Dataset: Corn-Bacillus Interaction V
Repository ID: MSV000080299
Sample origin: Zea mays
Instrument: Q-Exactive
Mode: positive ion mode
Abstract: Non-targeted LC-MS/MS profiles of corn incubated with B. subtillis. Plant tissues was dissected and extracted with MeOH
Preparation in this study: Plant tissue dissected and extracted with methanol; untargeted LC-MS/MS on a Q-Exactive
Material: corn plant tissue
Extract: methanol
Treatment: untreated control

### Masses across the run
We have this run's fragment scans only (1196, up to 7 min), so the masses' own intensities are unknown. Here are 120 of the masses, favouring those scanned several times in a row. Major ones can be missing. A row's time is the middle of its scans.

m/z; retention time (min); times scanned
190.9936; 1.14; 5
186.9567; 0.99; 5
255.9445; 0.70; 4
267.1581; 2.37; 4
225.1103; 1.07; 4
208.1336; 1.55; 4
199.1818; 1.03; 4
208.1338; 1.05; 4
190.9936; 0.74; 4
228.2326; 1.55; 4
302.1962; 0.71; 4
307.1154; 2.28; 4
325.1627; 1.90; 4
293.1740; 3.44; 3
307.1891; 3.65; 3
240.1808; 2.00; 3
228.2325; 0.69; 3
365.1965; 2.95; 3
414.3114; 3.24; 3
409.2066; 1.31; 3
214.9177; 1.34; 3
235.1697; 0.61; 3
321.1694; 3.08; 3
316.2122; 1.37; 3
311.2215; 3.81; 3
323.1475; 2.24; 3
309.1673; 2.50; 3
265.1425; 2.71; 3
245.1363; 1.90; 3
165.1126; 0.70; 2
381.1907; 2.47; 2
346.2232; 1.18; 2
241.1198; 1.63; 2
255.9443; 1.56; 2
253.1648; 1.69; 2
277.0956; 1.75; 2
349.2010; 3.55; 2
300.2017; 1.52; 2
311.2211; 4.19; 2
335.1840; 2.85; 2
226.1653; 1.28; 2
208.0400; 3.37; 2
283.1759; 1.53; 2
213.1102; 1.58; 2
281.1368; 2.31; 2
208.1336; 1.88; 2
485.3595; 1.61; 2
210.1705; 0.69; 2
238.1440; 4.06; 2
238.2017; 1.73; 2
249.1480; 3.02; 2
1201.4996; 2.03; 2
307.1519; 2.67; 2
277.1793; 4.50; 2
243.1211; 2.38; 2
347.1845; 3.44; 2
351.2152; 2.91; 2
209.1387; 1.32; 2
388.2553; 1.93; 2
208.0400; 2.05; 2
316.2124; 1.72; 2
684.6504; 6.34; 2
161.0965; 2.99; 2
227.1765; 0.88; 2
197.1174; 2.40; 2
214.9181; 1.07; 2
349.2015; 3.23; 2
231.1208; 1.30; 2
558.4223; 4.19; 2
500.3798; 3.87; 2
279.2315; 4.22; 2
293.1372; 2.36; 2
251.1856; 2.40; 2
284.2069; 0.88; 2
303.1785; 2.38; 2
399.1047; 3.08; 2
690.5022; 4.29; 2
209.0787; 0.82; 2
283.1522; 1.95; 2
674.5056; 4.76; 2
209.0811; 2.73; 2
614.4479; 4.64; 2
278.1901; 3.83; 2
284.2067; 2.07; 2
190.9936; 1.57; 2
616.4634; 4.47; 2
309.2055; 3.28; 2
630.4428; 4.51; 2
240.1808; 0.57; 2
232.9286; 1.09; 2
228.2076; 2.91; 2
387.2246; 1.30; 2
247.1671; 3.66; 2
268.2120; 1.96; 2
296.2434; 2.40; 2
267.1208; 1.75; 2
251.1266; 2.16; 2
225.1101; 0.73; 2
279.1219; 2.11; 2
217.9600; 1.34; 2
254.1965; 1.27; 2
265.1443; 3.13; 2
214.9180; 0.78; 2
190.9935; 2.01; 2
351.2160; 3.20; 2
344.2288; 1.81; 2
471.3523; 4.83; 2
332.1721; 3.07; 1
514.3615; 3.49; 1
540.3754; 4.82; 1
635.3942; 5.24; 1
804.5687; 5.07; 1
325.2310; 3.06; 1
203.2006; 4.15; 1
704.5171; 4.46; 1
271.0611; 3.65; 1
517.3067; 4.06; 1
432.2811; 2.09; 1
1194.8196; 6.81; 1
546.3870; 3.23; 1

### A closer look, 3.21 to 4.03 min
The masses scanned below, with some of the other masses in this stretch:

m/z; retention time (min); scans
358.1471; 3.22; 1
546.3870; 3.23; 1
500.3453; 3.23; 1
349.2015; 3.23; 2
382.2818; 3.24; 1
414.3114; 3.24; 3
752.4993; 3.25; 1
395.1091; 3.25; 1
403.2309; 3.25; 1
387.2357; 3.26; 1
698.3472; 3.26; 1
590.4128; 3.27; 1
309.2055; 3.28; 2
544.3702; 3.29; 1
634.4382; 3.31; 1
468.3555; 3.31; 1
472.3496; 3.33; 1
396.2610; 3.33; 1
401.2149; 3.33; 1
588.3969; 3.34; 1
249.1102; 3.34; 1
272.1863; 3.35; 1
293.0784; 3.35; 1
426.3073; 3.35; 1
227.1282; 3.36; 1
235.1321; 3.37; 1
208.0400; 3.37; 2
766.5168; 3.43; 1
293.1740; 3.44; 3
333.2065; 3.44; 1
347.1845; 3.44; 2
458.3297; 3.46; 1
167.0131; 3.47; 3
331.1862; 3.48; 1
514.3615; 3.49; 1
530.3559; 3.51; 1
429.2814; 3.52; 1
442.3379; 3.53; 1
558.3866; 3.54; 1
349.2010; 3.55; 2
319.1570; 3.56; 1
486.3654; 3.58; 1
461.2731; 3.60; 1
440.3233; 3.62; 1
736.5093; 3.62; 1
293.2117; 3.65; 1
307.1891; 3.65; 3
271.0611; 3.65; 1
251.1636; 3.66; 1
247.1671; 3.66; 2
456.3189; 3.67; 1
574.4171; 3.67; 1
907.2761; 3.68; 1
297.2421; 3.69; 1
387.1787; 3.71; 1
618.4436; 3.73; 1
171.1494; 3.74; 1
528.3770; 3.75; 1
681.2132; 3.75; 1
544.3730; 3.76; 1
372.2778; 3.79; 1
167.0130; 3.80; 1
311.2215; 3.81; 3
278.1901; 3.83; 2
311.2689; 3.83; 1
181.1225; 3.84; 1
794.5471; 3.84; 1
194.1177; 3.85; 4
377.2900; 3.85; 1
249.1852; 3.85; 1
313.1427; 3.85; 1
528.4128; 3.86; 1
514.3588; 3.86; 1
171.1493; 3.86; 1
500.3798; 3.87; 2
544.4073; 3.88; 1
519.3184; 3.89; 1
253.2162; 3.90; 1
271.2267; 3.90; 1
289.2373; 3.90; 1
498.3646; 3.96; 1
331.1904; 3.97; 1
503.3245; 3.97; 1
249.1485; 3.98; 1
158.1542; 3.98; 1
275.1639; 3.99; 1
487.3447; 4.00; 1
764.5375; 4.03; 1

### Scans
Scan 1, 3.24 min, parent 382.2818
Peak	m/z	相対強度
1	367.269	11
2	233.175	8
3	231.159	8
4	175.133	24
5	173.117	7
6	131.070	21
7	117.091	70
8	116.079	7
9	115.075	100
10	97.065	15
Ion C18H40NO7+, likely [M+NH4]+ of C18H36O7; structure open.
Annotated peaks: m/z 97.065 C6H9O+; m/z 115.075 C6H11O2+; m/z 117.091 C6H13O2+; m/z 131.070 C6H11O3+; m/z 173.117 C9H17O3+; m/z 175.133 C9H19O3+; m/z 233.175 C12H25O4+ (loss of C6H15NO3)
Structure candidates for C18H36O7 [M+NH4]+, most likely first: CC(O)COC(C)COC(C)COC(C)COC(C)COCC1CO1 (in silico), p=0.07; CC(O)COC(C)COCC(C)OCC(C)OCC1COC(C)(C)O1, p=0.04; CC(=O)COCC(C)OCC(C)OCC(C)OCC(C)OCC(C)O (in silico), p=0.03; not listed, p=0.86

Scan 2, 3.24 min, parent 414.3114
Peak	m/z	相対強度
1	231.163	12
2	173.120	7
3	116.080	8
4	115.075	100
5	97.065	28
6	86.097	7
Low-mass fragments fit 115.075 C6H11O2+, 86.097 C5H12N+. Formula candidates: C25H40N3O2+ 0.23. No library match.

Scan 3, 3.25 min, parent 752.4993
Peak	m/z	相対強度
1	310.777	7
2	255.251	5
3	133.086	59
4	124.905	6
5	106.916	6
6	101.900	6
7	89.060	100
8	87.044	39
Ion C34H74NO16+, likely [M+NH4]+ of C34H70O16; structure open. Likely class: Organooxygen compounds. A better scan would help confirm this.
Annotated peaks: m/z 87.044 C4H7O2+; m/z 89.060 C4H9O2+; m/z 133.086 C6H13O3+

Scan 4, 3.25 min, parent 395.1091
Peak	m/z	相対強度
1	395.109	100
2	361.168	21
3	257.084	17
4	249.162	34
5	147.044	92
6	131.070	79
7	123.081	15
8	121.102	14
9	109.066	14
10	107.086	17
Tentative composition C20H20NaO7+. A better scan would help confirm this.
Annotated peaks: m/z 107.086 C8H11+; m/z 109.066 C7H9O+; m/z 121.102 C9H13+; m/z 123.081 C8H11O+; m/z 131.070 C6H11O3+; m/z 147.044 C9H7O2+; m/z 395.109 C20H20NaO7+ precursor

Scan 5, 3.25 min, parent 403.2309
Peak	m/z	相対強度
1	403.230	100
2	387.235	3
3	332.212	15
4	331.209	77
The ion is C18H36NaO8+.
Annotated peaks: m/z 331.209 C15H32NaO6+ (loss of C3H4O2); m/z 403.230 C18H36NaO8+ precursor

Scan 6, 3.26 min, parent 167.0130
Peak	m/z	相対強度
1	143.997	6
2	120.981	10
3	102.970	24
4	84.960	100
Reads as calcium adduct ion (CaC5H7N2O2+).

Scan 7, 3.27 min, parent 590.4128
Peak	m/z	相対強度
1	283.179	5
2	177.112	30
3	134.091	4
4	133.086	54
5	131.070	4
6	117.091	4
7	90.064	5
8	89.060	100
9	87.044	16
Ion C27H60NO12+, likely [M+NH4]+ of C27H56O12; structure open.
Annotated peaks: m/z 87.044 C4H7O2+; m/z 89.060 C4H9O2+; m/z 117.091 C6H13O2+; m/z 131.070 C6H11O3+; m/z 133.086 C6H13O3+; m/z 177.112 C8H17O4+
Structure candidates for C27H56O12 [M+NH4]+, most likely first: CC(CO)OCC(C)OCC(C)OCC(C)OCC(C)OCCOCCOCCOCCOCCOCCO (in silico), p=0.13; CCC(C)COCCOCCOCCOCCOCCOCCOCCOCCOCCOCCOCCO, p=0.07; CCCCCOCCOCCOCCOCCOCCOCCOCCOCCOCCOCCOCCO, p=0.03; not listed, p=0.77

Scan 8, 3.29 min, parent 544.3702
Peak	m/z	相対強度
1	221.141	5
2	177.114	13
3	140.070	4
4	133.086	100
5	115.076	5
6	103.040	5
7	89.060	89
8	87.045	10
Ion C25H54NO11+, likely [M+NH4]+ of C25H50O11; structure open.
Annotated peaks: m/z 87.045 C4H7O2+; m/z 89.060 C4H9O2+; m/z 103.040 C4H7O3+; m/z 115.076 C6H11O2+; m/z 133.086 C6H13O3+; m/z 177.114 C11H15NO+•

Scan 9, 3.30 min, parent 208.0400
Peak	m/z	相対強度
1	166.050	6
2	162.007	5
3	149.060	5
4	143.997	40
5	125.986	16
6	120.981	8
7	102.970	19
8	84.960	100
Reads as calcium adduct ion (CaC7H10N3O2+).

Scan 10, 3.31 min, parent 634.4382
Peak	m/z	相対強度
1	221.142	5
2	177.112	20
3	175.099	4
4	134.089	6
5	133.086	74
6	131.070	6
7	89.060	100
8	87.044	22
Ion C29H64NO13+, likely [M+NH4]+ of C29H60O13; structure open.
Annotated peaks: m/z 87.044 C4H7O2+; m/z 89.060 C4H9O2+; m/z 131.070 C6H11O3+; m/z 133.086 C6H13O3+; m/z 177.112 C8H17O4+

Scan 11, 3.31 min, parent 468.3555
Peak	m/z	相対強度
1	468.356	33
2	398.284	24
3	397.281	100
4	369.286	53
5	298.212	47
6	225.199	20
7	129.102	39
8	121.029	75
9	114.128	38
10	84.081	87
Low-mass fragments fit 114.128 C7H16N+, 84.081 C5H10N+. No formula scored well. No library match.

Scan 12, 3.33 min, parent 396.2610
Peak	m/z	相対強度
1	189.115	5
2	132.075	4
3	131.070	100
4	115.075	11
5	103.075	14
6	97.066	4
Tentative composition C18H38NO8+.
Annotated peaks: m/z 103.075 C5H11O2+; m/z 115.075 C6H11O2+; m/z 131.070 C6H11O3+

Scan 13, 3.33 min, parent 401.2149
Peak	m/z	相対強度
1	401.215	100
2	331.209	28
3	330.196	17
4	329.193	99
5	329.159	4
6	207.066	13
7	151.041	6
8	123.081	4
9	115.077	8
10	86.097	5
Tentative composition C18H34NaO8+.
Annotated peaks: m/z 123.081 C8H11O+; m/z 207.066 C11H11O4+; m/z 329.193 C15H30NaO6+ (loss of C3H4O2); m/z 331.209 C15H32NaO6+ (loss of C3H2O2); m/z 401.215 C18H34NaO8+ precursor

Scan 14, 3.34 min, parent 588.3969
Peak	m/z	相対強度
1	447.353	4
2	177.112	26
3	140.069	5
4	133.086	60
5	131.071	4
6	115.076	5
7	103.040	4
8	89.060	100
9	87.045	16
Ion C27H58NO12+, likely [M+NH4]+ of C27H54O12; structure open.
Annotated peaks: m/z 87.045 C4H7O2+; m/z 89.060 C4H9O2+; m/z 103.040 C4H7O3+; m/z 115.076 C6H11O2+; m/z 131.071 C6H11O3+; m/z 133.086 C6H13O3+; m/z 177.112 C8H17O4+
Structure candidates for C27H54O12 [M+NH4]+, most likely first: CC(C)OCCOCCOCCOCCOCCOCCOCCOCCOCCOCC(=O)OC(C)(C)C, p=0.19; not listed, p=0.81

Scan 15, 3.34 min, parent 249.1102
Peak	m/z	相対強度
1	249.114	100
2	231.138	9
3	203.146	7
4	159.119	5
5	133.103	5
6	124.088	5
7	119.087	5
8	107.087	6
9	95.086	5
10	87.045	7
Low-mass fragments fit 95.086 C7H11+, 87.045 C4H7O2+. No formula scored well. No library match.

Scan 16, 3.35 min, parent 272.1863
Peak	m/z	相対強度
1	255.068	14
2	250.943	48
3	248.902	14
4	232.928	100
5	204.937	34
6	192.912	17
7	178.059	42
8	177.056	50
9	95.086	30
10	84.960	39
Ion C14H26NO4+, likely [M+NH4]+ of C14H22O4; structure open. Some main peaks are unassigned, so the spectrum may be mixed.

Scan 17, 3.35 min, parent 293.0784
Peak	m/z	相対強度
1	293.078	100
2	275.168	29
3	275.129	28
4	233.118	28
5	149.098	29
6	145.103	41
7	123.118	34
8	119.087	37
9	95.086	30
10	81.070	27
Tentative composition C16H14NaO4+. A better scan would help confirm this.

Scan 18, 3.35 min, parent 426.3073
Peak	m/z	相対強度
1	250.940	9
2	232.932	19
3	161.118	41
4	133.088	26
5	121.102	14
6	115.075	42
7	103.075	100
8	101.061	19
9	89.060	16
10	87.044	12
Low-mass fragments fit 161.118 C8H17O3+, 121.102 C9H13+, 101.061 C5H9O2+, 89.060 C4H9O2+, 87.044 C4H7O2+. Formula candidates: C20H44NO8+ 0.42. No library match.

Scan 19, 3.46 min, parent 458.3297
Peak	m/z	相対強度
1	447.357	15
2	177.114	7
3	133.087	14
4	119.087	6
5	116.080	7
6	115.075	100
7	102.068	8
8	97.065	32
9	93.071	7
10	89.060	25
Low-mass fragments fit 97.065 C6H9O+, 93.071 C7H9+, 89.060 C4H9O2+. No formula scored well. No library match.

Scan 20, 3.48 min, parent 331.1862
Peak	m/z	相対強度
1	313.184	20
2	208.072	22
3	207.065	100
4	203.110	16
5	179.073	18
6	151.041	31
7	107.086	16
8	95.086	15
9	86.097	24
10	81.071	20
Low-mass fragments fit 107.086 C8H11+, 95.086 C7H11+, 86.097 C5H12N+, 81.071 C6H9+. No formula scored well. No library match.

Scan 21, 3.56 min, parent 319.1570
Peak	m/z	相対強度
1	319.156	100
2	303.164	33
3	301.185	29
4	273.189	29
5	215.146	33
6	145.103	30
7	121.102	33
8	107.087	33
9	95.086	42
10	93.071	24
Low-mass fragments fit 95.086 C7H11+, 93.071 C7H9+. No formula scored well. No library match.

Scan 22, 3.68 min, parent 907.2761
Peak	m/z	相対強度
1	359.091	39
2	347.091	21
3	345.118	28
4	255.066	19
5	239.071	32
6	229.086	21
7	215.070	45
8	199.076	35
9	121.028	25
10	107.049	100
Ion C56H43O12+, likely [M+H]+ of C56H42O12; structure open.
Annotated peaks: m/z 107.049 C7H7O+; m/z 121.028 C7H5O2+; m/z 199.076 C13H11O2+; m/z 215.070 C13H11O3+; m/z 229.086 C14H13O3+; m/z 239.071 C15H11O3+; m/z 255.066 C15H11O4+; m/z 345.118 C15H21O9+; m/z 347.091 C21H15O5+; m/z 359.091 C22H15O5+
Structure candidates for C56H42O12 [M+H]+, most likely first: Oc1ccc(C2Oc3cc(O)c4c5c3C2c2cc(O)cc(O)c2C(c2ccc(O)cc2)C5c2c(O)cc(O)c3c2C(C4c2ccc(O)cc2)C(c2cc(O)cc(O)c2)C3c2ccc(O)cc2)cc1, p=0.08; Vitisin A, Oc1ccc(C2Oc3cc(O)cc(C=Cc4ccc(O)c(C5c6cc(O)cc7c6C(c6cc(O)cc(O)c6C5c5ccc(O)cc5)C(c5ccc(O)cc5)O7)c4)c3C2c2cc(O)cc(O)c2)cc1, p=0.08; Hopeaphenol, Oc1ccc(C2Oc3cc(O)cc4c3C2c2cc(O)cc(O)c2C(c2ccc(O)cc2)C4C2c3cc(O)cc4c3C(c3cc(O)cc(O)c3C2c2ccc(O)cc2)C(c2ccc(O)cc2)O4)cc1, p=0.07; Vitisin C, Oc1ccc(C2Oc3ccc(C=Cc4cc(O)cc5c4C(c4cc(O)cc(O)c4)C(c4ccc(O)cc4)O5)cc3C2c2cc(O)cc3c2C(c2cc(O)cc(O)c2)C(c2ccc(O)cc2)O3)cc1, p=0.05; not listed, p=0.72

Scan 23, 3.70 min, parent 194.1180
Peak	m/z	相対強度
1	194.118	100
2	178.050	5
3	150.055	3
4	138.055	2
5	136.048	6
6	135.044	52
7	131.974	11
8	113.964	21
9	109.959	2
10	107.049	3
Tentative composition C11H16NO2+.
Annotated peaks: m/z 107.049 C7H7O+ (loss of C4H9NO); m/z 135.044 C8H7O2+ (loss of C3H9N); m/z 138.055 C7H8NO2+ (loss of C4H8); m/z 150.055 C8H8NO2+ (loss of C3H8); m/z 194.118 C11H16NO2+ precursor

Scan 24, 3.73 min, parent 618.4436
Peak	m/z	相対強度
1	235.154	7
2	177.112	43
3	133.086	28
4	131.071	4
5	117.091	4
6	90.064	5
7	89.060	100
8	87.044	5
Ion C29H64NO12+, likely [M+NH4]+ of C29H60O12; structure open.
Annotated peaks: m/z 87.044 C4H7O2+; m/z 89.060 C4H9O2+; m/z 117.091 C6H13O2+; m/z 131.071 C6H11O3+; m/z 133.086 C6H13O3+; m/z 177.112 C8H17O4+; m/z 235.154 C11H23O5+
Structure candidates for C29H60O12 [M+NH4]+, most likely first: CC(CO)OCC(C)OCC(C)OCC(C)OCC(C)OCC(C)OCC(C)OCCOCCOCCOCCO (in silico), p=0.19; not listed, p=0.81

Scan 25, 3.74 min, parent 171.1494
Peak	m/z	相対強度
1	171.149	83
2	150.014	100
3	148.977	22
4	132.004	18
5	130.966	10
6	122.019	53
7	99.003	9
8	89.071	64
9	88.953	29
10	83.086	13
Tentative composition C9H19N2O+. The call may need more than this one scan. Some main peaks are unassigned, so the spectrum may be mixed.

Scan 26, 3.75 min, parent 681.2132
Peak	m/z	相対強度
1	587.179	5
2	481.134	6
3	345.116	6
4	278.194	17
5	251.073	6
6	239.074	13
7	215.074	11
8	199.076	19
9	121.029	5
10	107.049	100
Ion C42H33O9+, likely [M+H]+ of C42H32O9; structure open.
Annotated peaks: m/z 107.049 C7H7O+; m/z 199.076 C13H11O2+
Structure candidates for C42H32O9 [M+H]+, most likely first: Miyabenol C, Oc1ccc(C=Cc2cc(O)cc3c2C(c2cc(O)cc4c2C(c2cc(O)cc(O)c2)C(c2ccc(O)cc2)O4)C(c2ccc(O)cc2)O3)cc1, p=0.13; Canaliculatol, Oc1ccc(C2Oc3cc(O)cc4c3C2c2cc(O)cc(O)c2C(c2ccc(O)cc2)C2c3cc(O)cc(O)c3C(c3ccc(O)cc3)C42)cc1, p=0.05; Vaticanol E, Oc1ccc(C2Oc3cc(O)c4c5c3C2c2cc(O)cc(O)c2C(c2ccc(O)cc2)C5C(c2ccc(O)cc2)C4c2cc(O)cc(O)c2)cc1, p=0.04; not listed, p=0.78

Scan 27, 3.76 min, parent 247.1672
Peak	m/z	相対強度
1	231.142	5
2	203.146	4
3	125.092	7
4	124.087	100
The ion is C12H19N6+. A better scan would help confirm this.
Annotated peaks: m/z 124.087 C6H10N3+ (loss of C6H9N3)

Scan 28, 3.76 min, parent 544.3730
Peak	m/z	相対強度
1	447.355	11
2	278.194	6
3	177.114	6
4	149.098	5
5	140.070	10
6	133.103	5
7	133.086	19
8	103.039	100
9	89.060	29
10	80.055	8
Low-mass fragments fit 133.086 C6H13O3+, 103.039 C4H7O3+, 89.060 C4H9O2+. No formula scored well. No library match.

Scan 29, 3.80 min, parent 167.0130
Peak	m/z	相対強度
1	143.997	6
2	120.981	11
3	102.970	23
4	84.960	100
Reads as calcium adduct ion (CaC5H7N2O2+).

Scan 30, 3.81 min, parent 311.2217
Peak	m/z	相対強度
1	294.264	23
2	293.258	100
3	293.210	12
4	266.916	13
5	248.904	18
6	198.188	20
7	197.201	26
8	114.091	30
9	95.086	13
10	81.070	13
The ion is C18H31O4+. A better scan would help confirm this. Some main peaks are unassigned, so the spectrum may be mixed.

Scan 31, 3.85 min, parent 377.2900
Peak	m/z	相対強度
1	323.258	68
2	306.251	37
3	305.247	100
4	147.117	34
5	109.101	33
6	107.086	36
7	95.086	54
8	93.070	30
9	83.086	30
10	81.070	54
Ion C20H41O6+, likely [M+H]+ of C20H40O6; structure open.
Annotated peaks: m/z 81.070 C6H9+; m/z 83.086 C6H11+; m/z 93.070 C7H9+; m/z 95.086 C7H11+; m/z 107.086 C8H11+; m/z 109.101 C8H13+; m/z 147.117 C11H15+; m/z 305.247 C20H33O2+; m/z 323.258 C20H35O3+ (loss of 3 H2O)

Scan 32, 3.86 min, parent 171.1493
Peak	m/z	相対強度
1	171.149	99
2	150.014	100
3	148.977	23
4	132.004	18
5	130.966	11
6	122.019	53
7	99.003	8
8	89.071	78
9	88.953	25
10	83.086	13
Tentative composition C9H19N2O+. The call may need more than this one scan. Some main peaks are unassigned, so the spectrum may be mixed.

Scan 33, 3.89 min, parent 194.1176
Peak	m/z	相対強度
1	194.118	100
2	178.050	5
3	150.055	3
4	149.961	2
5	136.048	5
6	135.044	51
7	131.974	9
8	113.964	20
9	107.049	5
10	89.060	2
Tentative composition C11H16NO2+.
Annotated peaks: m/z 107.049 C7H7O+ (loss of C4H9NO); m/z 135.044 C8H7O2+ (loss of C3H9N); m/z 150.055 C8H8NO2+ (loss of C3H8); m/z 194.118 C11H16NO2+ precursor

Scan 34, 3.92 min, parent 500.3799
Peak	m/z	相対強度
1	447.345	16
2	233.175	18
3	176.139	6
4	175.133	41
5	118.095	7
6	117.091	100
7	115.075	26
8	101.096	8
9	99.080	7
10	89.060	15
[M+NH4]+ of C24H50O9; probably PPG (8), CC(O)COC(C)COC(C)COC(C)COC(C)COC(C)COC(C)COC(C)CO or a near isomer. Likely class: Organooxygen compounds. A better scan would help confirm this.
Annotated peaks: m/z 89.060 C4H9O2+; m/z 99.080 C6H11O+; m/z 101.096 C6H13O+; m/z 115.075 C6H11O2+; m/z 117.091 C6H13O2+; m/z 175.133 C9H19O3+; m/z 233.175 C12H25O4+
Structure candidates for C24H50O9 [M+NH4]+, most likely first: PPG (8), CC(O)COC(C)COC(C)COC(C)COC(C)COC(C)COC(C)COC(C)CO, p=0.37; CC(O)COC(C)COC(C)COC(C)COCC(C)OCC(C)OCC(C)OCC(C)O, p=0.09; OCCCOCCCOCCCOCCCOCCCOCCCOCCCOCCCO, p=0.06; not listed, p=0.48

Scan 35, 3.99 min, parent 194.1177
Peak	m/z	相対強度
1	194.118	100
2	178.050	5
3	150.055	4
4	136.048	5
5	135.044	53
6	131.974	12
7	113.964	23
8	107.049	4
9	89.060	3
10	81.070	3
Tentative composition C11H16NO2+.
Annotated peaks: m/z 81.070 C6H9+ (loss of C5H7NO2); m/z 107.049 C7H7O+ (loss of C4H9NO); m/z 135.044 C8H7O2+ (loss of C3H9N); m/z 150.055 C8H8NO2+ (loss of C3H8); m/z 194.118 C11H16NO2+ precursor

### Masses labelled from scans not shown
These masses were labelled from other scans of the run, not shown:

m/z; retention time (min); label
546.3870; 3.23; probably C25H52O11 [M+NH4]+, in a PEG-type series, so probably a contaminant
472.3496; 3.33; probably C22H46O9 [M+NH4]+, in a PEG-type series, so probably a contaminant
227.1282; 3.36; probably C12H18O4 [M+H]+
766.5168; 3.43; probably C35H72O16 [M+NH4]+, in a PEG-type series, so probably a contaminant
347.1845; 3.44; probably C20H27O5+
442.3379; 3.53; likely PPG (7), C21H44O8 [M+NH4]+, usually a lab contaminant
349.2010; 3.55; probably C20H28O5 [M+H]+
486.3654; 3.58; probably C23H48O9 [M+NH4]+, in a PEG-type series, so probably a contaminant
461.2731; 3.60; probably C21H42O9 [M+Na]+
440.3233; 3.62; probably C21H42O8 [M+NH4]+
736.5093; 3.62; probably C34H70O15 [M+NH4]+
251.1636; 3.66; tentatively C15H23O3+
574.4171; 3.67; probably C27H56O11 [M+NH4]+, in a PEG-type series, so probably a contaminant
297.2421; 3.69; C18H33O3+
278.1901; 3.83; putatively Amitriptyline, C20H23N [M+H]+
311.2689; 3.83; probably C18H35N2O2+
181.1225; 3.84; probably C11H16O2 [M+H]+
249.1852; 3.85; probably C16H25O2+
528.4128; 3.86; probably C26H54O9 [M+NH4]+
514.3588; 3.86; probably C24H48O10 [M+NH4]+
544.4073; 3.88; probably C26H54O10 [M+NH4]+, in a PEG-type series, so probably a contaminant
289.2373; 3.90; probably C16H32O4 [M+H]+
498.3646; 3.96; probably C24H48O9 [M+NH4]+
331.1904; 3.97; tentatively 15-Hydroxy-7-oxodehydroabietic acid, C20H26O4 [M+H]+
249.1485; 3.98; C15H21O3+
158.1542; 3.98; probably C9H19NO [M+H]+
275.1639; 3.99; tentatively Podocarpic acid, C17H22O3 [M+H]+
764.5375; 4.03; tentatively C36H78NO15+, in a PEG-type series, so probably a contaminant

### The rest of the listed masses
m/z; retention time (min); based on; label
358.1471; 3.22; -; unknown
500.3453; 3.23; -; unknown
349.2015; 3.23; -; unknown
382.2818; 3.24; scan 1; probably C18H36O7 [M+NH4]+, in a PEG-type series, so probably a contaminant
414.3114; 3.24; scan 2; unknown
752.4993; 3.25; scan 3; probably C34H70O16 [M+NH4]+, in a PEG-type series, so probably a contaminant
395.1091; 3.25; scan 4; tentatively C20H20NaO7+
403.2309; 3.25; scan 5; C18H36NaO8+
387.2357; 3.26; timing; probably [M+Na]+ of the molecule that gives 382.2818 (C18H36O7), in a PEG-type series, so probably a contaminant
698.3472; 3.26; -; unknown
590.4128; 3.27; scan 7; probably C27H56O12 [M+NH4]+, in a PEG-type series, so probably a contaminant
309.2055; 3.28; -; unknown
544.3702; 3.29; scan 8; probably C25H50O11 [M+NH4]+
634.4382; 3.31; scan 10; probably C29H60O13 [M+NH4]+, in a PEG-type series, so probably a contaminant
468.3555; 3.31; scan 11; unknown
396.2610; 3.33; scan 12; tentatively C18H38NO8+
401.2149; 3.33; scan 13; tentatively C18H34NaO8+
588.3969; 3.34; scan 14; probably C27H54O12 [M+NH4]+
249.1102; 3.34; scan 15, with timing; probably [M+Na]+ of the molecule that gives 227.1282 (C12H18O4)
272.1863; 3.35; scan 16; probably C14H22O4 [M+NH4]+ (the spectrum may be mixed)
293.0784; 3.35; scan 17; tentatively C16H14NaO4+
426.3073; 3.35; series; likely a PEG-type polymer or detergent, in a series 44.026 Da apart in neutral mass
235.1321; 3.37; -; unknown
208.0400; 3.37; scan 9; probably a calcium adduct ion
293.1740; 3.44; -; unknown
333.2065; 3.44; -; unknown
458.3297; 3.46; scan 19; unknown
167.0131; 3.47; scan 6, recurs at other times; probably a calcium adduct ion (perhaps background, or a peak's tail)
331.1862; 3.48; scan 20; unknown
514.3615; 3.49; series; likely a PEG-type polymer or detergent, in a series 44.026 Da apart in neutral mass
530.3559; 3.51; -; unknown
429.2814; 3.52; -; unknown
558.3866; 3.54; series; likely a PEG-type polymer or detergent, in a series 44.026 Da apart in neutral mass
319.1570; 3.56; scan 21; unknown
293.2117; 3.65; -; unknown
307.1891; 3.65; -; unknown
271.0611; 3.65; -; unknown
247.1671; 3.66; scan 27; probably C12H19N6+
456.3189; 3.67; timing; probably [M+NH4]+ of the molecule that gives 461.2731 (C21H42O9)
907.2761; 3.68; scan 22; probably C56H42O12 [M+H]+
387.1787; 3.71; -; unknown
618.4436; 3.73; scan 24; probably C29H60O12 [M+NH4]+, in a PEG-type series, so probably a contaminant
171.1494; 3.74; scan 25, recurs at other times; tentatively C9H19N2O+ (the spectrum may be mixed) (perhaps background, or a peak's tail)
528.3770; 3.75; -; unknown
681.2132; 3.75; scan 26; probably C42H32O9 [M+H]+
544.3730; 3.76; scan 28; unknown
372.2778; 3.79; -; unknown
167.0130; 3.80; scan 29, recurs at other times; probably a calcium adduct ion (perhaps background, or a peak's tail)
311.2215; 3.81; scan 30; probably C18H31O4+ (the spectrum may be mixed)
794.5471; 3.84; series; likely a PEG-type polymer or detergent, in a series 44.026 Da apart in neutral mass
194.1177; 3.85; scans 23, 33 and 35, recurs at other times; tentatively C11H16NO2+ (perhaps background, or a peak's tail)
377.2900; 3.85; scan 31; probably C20H40O6 [M+H]+
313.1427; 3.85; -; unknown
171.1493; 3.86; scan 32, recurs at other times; tentatively C9H19N2O+ (the spectrum may be mixed) (perhaps background, or a peak's tail)
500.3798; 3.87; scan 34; likely PPG (8) or an isomer, C24H50O9 [M+NH4]+, usually a lab contaminant
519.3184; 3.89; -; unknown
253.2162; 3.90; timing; probably [M+H-2H2O]+ of the molecule that gives 289.2373 (C16H32O4)
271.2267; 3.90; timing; probably [M+H-H2O]+ of the molecule that gives 289.2373 (C16H32O4)
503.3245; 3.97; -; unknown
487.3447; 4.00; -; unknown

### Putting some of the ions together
- At 3.24 min, 2 masses probably come from one molecule, C18H36O7, in a PEG-type series, so probably a contaminant: 382.2818 [M+NH4]+ and 387.2357 [M+Na]+.
- At 3.36 min, 2 masses probably come from one molecule, C12H18O4: 227.1282 [M+H]+ and 249.1102 [M+Na]+.
- At 3.60 min, 2 masses probably come from one molecule, C21H42O9: 461.2731 [M+Na]+ and 456.3189 [M+NH4]+.
- At 3.90 min, 3 masses probably come from one molecule, C16H32O4: 289.2373 [M+H]+, 271.2267 [M+H-H2O]+ and 253.2162 [M+H-2H2O]+.